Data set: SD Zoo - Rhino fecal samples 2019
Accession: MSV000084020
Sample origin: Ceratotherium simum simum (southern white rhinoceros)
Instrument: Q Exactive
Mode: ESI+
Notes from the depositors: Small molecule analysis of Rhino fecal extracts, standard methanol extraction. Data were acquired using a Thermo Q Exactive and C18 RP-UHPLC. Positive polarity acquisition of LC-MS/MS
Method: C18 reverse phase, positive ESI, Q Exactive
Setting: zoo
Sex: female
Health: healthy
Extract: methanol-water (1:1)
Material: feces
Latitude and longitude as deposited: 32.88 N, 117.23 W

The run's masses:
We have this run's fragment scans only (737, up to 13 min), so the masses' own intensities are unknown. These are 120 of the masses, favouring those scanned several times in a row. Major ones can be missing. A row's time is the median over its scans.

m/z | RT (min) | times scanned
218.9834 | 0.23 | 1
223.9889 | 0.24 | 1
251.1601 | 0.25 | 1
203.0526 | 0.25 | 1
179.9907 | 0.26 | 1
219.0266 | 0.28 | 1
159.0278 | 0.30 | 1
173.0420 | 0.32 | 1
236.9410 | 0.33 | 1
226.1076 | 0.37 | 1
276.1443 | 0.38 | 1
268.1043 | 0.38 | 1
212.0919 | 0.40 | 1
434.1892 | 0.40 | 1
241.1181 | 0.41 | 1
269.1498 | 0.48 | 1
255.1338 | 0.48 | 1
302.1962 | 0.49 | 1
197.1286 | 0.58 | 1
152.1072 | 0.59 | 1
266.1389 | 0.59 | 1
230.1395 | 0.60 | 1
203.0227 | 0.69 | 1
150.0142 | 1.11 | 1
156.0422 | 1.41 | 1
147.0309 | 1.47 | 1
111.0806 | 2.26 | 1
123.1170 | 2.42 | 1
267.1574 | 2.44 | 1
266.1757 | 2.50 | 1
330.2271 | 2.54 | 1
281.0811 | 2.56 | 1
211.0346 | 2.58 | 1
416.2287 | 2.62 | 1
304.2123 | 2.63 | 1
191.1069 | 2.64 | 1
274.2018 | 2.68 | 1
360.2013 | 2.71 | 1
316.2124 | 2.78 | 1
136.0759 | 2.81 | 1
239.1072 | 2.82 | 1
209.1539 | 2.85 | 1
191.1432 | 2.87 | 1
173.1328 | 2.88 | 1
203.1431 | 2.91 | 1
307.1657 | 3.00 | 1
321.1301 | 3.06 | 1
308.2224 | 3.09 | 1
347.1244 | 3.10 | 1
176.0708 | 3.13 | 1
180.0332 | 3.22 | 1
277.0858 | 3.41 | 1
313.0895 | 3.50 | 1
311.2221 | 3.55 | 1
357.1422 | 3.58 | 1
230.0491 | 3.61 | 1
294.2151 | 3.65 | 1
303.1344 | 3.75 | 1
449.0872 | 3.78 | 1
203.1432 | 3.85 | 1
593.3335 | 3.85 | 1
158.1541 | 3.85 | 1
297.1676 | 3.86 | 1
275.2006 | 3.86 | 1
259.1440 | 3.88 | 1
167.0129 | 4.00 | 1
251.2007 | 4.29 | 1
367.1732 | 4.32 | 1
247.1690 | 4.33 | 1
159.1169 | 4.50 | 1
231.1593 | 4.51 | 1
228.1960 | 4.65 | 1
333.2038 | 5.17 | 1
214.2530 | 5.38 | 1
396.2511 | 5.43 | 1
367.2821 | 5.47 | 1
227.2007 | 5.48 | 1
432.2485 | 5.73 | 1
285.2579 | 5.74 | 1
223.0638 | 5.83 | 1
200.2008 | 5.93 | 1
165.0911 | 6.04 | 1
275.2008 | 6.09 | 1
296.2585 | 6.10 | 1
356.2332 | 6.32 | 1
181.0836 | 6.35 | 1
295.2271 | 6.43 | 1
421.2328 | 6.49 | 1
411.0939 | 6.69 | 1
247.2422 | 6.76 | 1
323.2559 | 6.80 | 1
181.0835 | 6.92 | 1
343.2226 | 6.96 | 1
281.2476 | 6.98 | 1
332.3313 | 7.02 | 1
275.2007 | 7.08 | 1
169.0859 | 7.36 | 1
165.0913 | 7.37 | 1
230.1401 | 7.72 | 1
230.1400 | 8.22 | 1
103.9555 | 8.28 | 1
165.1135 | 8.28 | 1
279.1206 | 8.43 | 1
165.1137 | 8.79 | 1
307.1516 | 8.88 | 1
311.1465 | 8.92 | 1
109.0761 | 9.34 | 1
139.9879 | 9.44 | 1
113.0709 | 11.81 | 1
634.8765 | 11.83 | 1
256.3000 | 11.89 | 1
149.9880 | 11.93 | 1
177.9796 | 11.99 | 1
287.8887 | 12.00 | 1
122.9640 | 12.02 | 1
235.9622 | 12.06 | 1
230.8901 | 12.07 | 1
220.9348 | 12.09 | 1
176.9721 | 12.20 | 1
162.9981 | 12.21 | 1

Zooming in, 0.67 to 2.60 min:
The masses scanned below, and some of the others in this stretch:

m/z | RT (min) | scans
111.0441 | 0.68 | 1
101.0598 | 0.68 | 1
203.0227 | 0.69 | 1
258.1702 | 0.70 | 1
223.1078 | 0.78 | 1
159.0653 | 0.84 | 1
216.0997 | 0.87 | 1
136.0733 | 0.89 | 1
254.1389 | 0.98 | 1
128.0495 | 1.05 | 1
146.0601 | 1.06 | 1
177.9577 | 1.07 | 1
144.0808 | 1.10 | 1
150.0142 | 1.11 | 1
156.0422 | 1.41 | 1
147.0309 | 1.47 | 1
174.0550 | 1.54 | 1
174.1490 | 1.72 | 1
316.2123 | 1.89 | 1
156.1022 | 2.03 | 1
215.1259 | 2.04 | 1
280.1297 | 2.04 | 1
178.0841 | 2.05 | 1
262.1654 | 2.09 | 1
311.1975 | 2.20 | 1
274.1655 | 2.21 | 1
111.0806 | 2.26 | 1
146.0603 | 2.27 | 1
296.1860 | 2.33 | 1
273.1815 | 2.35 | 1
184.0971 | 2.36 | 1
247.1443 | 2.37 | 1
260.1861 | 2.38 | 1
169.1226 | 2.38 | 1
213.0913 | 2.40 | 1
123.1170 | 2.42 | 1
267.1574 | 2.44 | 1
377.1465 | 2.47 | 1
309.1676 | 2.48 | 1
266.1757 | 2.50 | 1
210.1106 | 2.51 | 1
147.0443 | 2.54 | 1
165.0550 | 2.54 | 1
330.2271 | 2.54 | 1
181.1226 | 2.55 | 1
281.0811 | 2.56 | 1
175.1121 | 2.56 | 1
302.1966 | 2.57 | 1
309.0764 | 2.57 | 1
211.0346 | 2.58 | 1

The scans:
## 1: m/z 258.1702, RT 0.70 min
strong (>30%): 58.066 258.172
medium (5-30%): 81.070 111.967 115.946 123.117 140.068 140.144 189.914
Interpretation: Fragments: 140.144 C9H18N+, 123.117 C9H15+, 81.070 C6H9+, 58.066 C3H8N+. Likely formula C13H23NO4 ([M+H]+, ion C13H24NO4+). Estimated probability 0.97.
Ranked candidates for C13H23NO4 [M+H]+: 4-oxo-4-(2,2,6,6-tetramethylpiperidin-4-yl)oxybutanoic acid, CC1(C)CC(OC(=O)CCC(=O)O)CC(C)(C)N1 0.39; COC(=O)CC(=O)OC1CC(C)(C)NC(C)(C)C1 0.07; not listed 0.54

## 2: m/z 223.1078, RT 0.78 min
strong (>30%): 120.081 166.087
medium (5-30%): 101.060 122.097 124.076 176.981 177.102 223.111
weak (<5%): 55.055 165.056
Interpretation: Glycyl-phenylalanine, NCC(=O)NC(Cc1ccccc1)C(=O)O or a close isomer (C11H14N2O3, [M+H]+). Estimated probability 0.91.

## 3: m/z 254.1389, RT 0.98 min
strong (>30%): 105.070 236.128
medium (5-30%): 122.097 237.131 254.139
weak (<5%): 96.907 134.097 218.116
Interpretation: Fragment formulas: 236.128 C13H18NO3+, 122.097 C8H12N+, 105.070 C8H9+. Likely formula C13H19NO4 ([M+H]+, ion C13H20NO4+). Estimated probability 0.98. Class: Benzene and substituted derivatives.

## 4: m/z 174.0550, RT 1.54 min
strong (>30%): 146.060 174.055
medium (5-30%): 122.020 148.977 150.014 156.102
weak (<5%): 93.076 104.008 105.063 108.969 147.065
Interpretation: Likely formula C10H7NO2 ([M+H]+, ion C10H8NO2+). Estimated probability 0.97.
Ranked candidates for C10H7NO2 [M+H]+: 2-quinolinecarboxylic acid, O=C(O)c1ccc2ccccc2n1 0.26; not listed 0.74

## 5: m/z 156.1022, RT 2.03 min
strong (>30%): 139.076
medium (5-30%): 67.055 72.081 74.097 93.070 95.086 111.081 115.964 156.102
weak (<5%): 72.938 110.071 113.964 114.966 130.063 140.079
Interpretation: Assigned ions: 139.076 C8H11O2+, 95.086 C7H11+. Composition C8H14NO2+; not identified further. Estimated probability 0.99.

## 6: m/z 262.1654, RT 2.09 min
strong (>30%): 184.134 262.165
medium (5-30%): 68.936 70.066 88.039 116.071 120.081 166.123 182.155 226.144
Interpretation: Assigned ions: 226.144 C12H20NO3+, 184.134 C10H18NO2+, 120.081 C8H10N+, 116.071 C5H10NO2+. Likely formula C12H23NO5 ([M+H]+, ion C12H24NO5+). Estimated probability 0.98.

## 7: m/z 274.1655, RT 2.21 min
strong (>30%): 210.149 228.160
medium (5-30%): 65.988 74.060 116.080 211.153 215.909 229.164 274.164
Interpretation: Likely formula C13H23NO5 ([M+H]+, ion C13H24NO5+). Estimated probability 0.92.

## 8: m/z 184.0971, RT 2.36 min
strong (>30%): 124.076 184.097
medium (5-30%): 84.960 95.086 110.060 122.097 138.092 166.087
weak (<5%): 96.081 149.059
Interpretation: Fragment formulas: 166.087 C9H12NO2+, 138.092 C8H12NO+, 124.076 C7H10NO+, 122.097 C8H12N+, 110.060 C6H8NO+, 95.086 C7H11+. Likely formula C9H13NO3 ([M+H]+, ion C9H14NO3+). Estimated probability 0.91.
Ranked candidates for C9H13NO3 [M+H]+: CC1(C)OC(=O)C2C(=O)NCCC21 0.07; O=C(O)CC12CCCN1C(=O)CC2 (in silico) 0.04; not listed 0.89

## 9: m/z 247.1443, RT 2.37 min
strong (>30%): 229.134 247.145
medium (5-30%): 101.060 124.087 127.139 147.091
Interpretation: Fragments: 229.134 C14H17N2O+, 147.091 C9H11N2+, 101.060 C5H9O2+. Composition C14H19N2O2+; not identified further. Estimated probability 0.98.

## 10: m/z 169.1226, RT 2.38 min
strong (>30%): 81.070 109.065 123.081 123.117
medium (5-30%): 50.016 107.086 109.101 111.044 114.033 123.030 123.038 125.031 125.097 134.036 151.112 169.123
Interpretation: Peaks explained: 123.117 C9H15+, 123.081 C8H11O+, 111.044 C6H7O2+, 109.101 C8H13+, 109.065 C7H9O+, 81.070 C6H9+. Composition C10H17O2+; not identified further. Estimated probability 1.00.

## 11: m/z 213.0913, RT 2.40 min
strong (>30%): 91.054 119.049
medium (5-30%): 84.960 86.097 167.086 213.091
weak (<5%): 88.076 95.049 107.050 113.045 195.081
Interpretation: Assigned ions: 167.086 C13H11+, 119.049 C8H7O+, 91.054 C7H7+. Composition C14H13O2+; not identified further. Estimated probability 1.00. Class: Stilbenes.

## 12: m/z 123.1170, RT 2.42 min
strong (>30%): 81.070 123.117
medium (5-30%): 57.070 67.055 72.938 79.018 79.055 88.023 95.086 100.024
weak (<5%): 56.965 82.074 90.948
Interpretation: Fragment formulas: 95.086 C7H11+, 81.070 C6H9+. Composition C9H15+; not identified further. Estimated probability 1.00.

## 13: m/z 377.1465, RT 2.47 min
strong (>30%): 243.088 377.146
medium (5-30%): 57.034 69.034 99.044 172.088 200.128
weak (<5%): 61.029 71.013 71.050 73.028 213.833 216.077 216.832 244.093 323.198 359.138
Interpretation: Peaks explained: 243.088 C12H11N4O2+, 99.044 C5H7O2+, 69.034 C4H5O+, 57.034 C3H5O+. Level 2: Riboflavin | C17H20N4O6 | [M+H]+ | Cc1cc2nc3c(=O)[nH]c(=O)nc-3n(CC(O)C(O)C(O)CO)c2cc1C

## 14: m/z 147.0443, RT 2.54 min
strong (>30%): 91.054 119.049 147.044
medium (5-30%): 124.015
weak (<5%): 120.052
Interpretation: Assigned ions: 119.049 C8H7O+, 91.054 C7H7+. Composition C9H7O2+; not identified further. Estimated probability 1.00.

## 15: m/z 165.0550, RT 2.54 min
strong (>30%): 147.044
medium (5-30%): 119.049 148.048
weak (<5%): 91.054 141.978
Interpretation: Assigned ions: 147.044 C9H7O2+, 119.049 C8H7O+, 91.054 C7H7+. Composition C9H9O3+; not identified further. Estimated probability 1.00.

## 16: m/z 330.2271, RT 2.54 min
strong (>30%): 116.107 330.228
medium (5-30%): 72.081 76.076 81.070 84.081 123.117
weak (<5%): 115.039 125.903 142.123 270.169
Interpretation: Fragments: 123.117 C9H15+, 116.107 C6H14NO+, 84.081 C5H10N+, 81.070 C6H9+, 76.076 C3H10NO+, 72.081 C4H10N+. Likely formula C17H31NO5 ([M+H]+, ion C17H32NO5+). Estimated probability 0.96. Class: Fatty Acyls.
Ranked candidates for C17H31NO5 [M+H]+: COCCN1C(C)(C)CC(OC(=O)CCCC(=O)O)CC1(C)C (in silico) 0.09; COCCN1C(C)(C)CC(OC(=O)CCC(=O)OC)CC1(C)C (in silico) 0.06; not listed 0.85

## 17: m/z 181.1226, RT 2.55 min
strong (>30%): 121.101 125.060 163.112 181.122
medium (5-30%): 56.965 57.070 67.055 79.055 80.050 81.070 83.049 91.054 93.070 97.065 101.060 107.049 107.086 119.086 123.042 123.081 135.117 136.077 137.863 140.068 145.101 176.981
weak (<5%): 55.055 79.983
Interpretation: Fragments: 163.112 C11H15O+, 145.101 C11H13+, 125.060 C7H9O2+, 121.101 C9H13+, 93.070 C7H9+, 81.070 C6H9+. Likely formula C11H16O2 ([M+H]+, ion C11H17O2+). Estimated probability 0.88.
Ranked candidates for C11H16O2 [M+H]+: Dihydroactinidiolide, CC1(C)CCCC2(C)OC(=O)C=C12 0.30; 4-(4-methylpent-3-enyl)-2,3-dihydropyran-6-one, CC(C)=CCCC1=CC(=O)OCC1 0.05; not listed 0.65

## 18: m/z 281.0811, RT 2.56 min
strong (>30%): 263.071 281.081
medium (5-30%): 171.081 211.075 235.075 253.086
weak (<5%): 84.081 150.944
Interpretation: Composition C17H13O4+; not identified further. Estimated probability 1.00.

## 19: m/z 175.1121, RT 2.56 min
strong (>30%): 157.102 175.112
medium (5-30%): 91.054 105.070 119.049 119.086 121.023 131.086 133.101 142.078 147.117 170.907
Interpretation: Assigned ions: 157.102 C12H13+, 119.086 C9H11+. Composition C12H15O+; not identified further. Estimated probability 1.00.

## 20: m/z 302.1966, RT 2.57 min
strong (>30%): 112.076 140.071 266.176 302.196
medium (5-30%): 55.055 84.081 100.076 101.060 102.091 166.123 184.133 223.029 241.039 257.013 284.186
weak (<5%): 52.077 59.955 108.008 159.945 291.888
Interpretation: Likely formula C15H27NO5 ([M+H]+, ion C15H28NO5+). Estimated probability 0.90.

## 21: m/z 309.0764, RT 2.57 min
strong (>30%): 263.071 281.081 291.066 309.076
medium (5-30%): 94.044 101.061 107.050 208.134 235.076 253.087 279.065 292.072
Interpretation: Assigned product ions: 281.081 C17H13O4+, 263.071 C17H11O3+. Composition C18H13O5+; not identified further. Estimated probability 1.00.

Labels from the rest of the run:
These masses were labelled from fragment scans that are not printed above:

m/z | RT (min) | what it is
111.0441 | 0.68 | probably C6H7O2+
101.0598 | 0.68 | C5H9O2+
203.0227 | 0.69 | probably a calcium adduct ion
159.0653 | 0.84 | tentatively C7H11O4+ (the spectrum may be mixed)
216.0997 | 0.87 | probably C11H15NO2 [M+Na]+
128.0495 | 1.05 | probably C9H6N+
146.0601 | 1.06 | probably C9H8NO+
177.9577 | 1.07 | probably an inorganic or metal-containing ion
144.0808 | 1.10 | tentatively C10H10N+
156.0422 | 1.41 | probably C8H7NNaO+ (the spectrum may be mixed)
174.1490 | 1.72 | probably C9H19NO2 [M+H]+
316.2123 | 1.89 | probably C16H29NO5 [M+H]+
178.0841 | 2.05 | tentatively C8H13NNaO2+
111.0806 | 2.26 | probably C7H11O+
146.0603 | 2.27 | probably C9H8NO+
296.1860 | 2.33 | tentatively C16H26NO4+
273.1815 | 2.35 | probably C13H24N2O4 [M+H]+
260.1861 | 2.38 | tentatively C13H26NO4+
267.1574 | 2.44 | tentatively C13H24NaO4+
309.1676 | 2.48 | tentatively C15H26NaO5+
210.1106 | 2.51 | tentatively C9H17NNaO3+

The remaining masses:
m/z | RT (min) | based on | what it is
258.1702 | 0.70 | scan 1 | probably C13H23NO4 [M+H]+
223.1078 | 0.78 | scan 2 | Glycyl-phenylalanine or an isomer, C11H14N2O3 [M+H]+
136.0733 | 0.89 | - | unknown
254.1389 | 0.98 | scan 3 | probably C13H19NO4 [M+H]+
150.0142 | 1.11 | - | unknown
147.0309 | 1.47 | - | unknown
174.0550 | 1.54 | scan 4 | probably C10H7NO2 [M+H]+
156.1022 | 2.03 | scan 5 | C8H14NO2+
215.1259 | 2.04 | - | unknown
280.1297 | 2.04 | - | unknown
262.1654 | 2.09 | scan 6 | probably C12H23NO5 [M+H]+
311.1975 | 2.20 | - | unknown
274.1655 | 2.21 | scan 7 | probably C13H23NO5 [M+H]+
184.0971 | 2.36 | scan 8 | probably C9H13NO3 [M+H]+
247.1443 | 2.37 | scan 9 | C14H19N2O2+
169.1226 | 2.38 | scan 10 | C10H17O2+
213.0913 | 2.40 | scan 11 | C14H13O2+
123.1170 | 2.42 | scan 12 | C9H15+
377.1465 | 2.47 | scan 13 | putatively Riboflavin, C17H20N4O6 [M+H]+
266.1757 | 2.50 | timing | probably [M+H-2H2O]+ of the molecule that gives 302.1966 (C15H27NO5)
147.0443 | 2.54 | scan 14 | C9H7O2+
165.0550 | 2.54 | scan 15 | C9H9O3+
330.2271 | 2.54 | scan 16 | probably C17H31NO5 [M+H]+
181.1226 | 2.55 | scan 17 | probably C11H16O2 [M+H]+
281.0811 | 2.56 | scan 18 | C17H13O4+
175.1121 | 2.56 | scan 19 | C12H15O+
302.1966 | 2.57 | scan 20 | probably C15H27NO5 [M+H]+
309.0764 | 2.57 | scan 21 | C18H13O5+
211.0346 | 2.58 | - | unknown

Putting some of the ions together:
- At 2.57 min, 2 masses probably come from one molecule, C15H27NO5: 302.1966 [M+H]+ and 266.1757 [M+H-2H2O]+.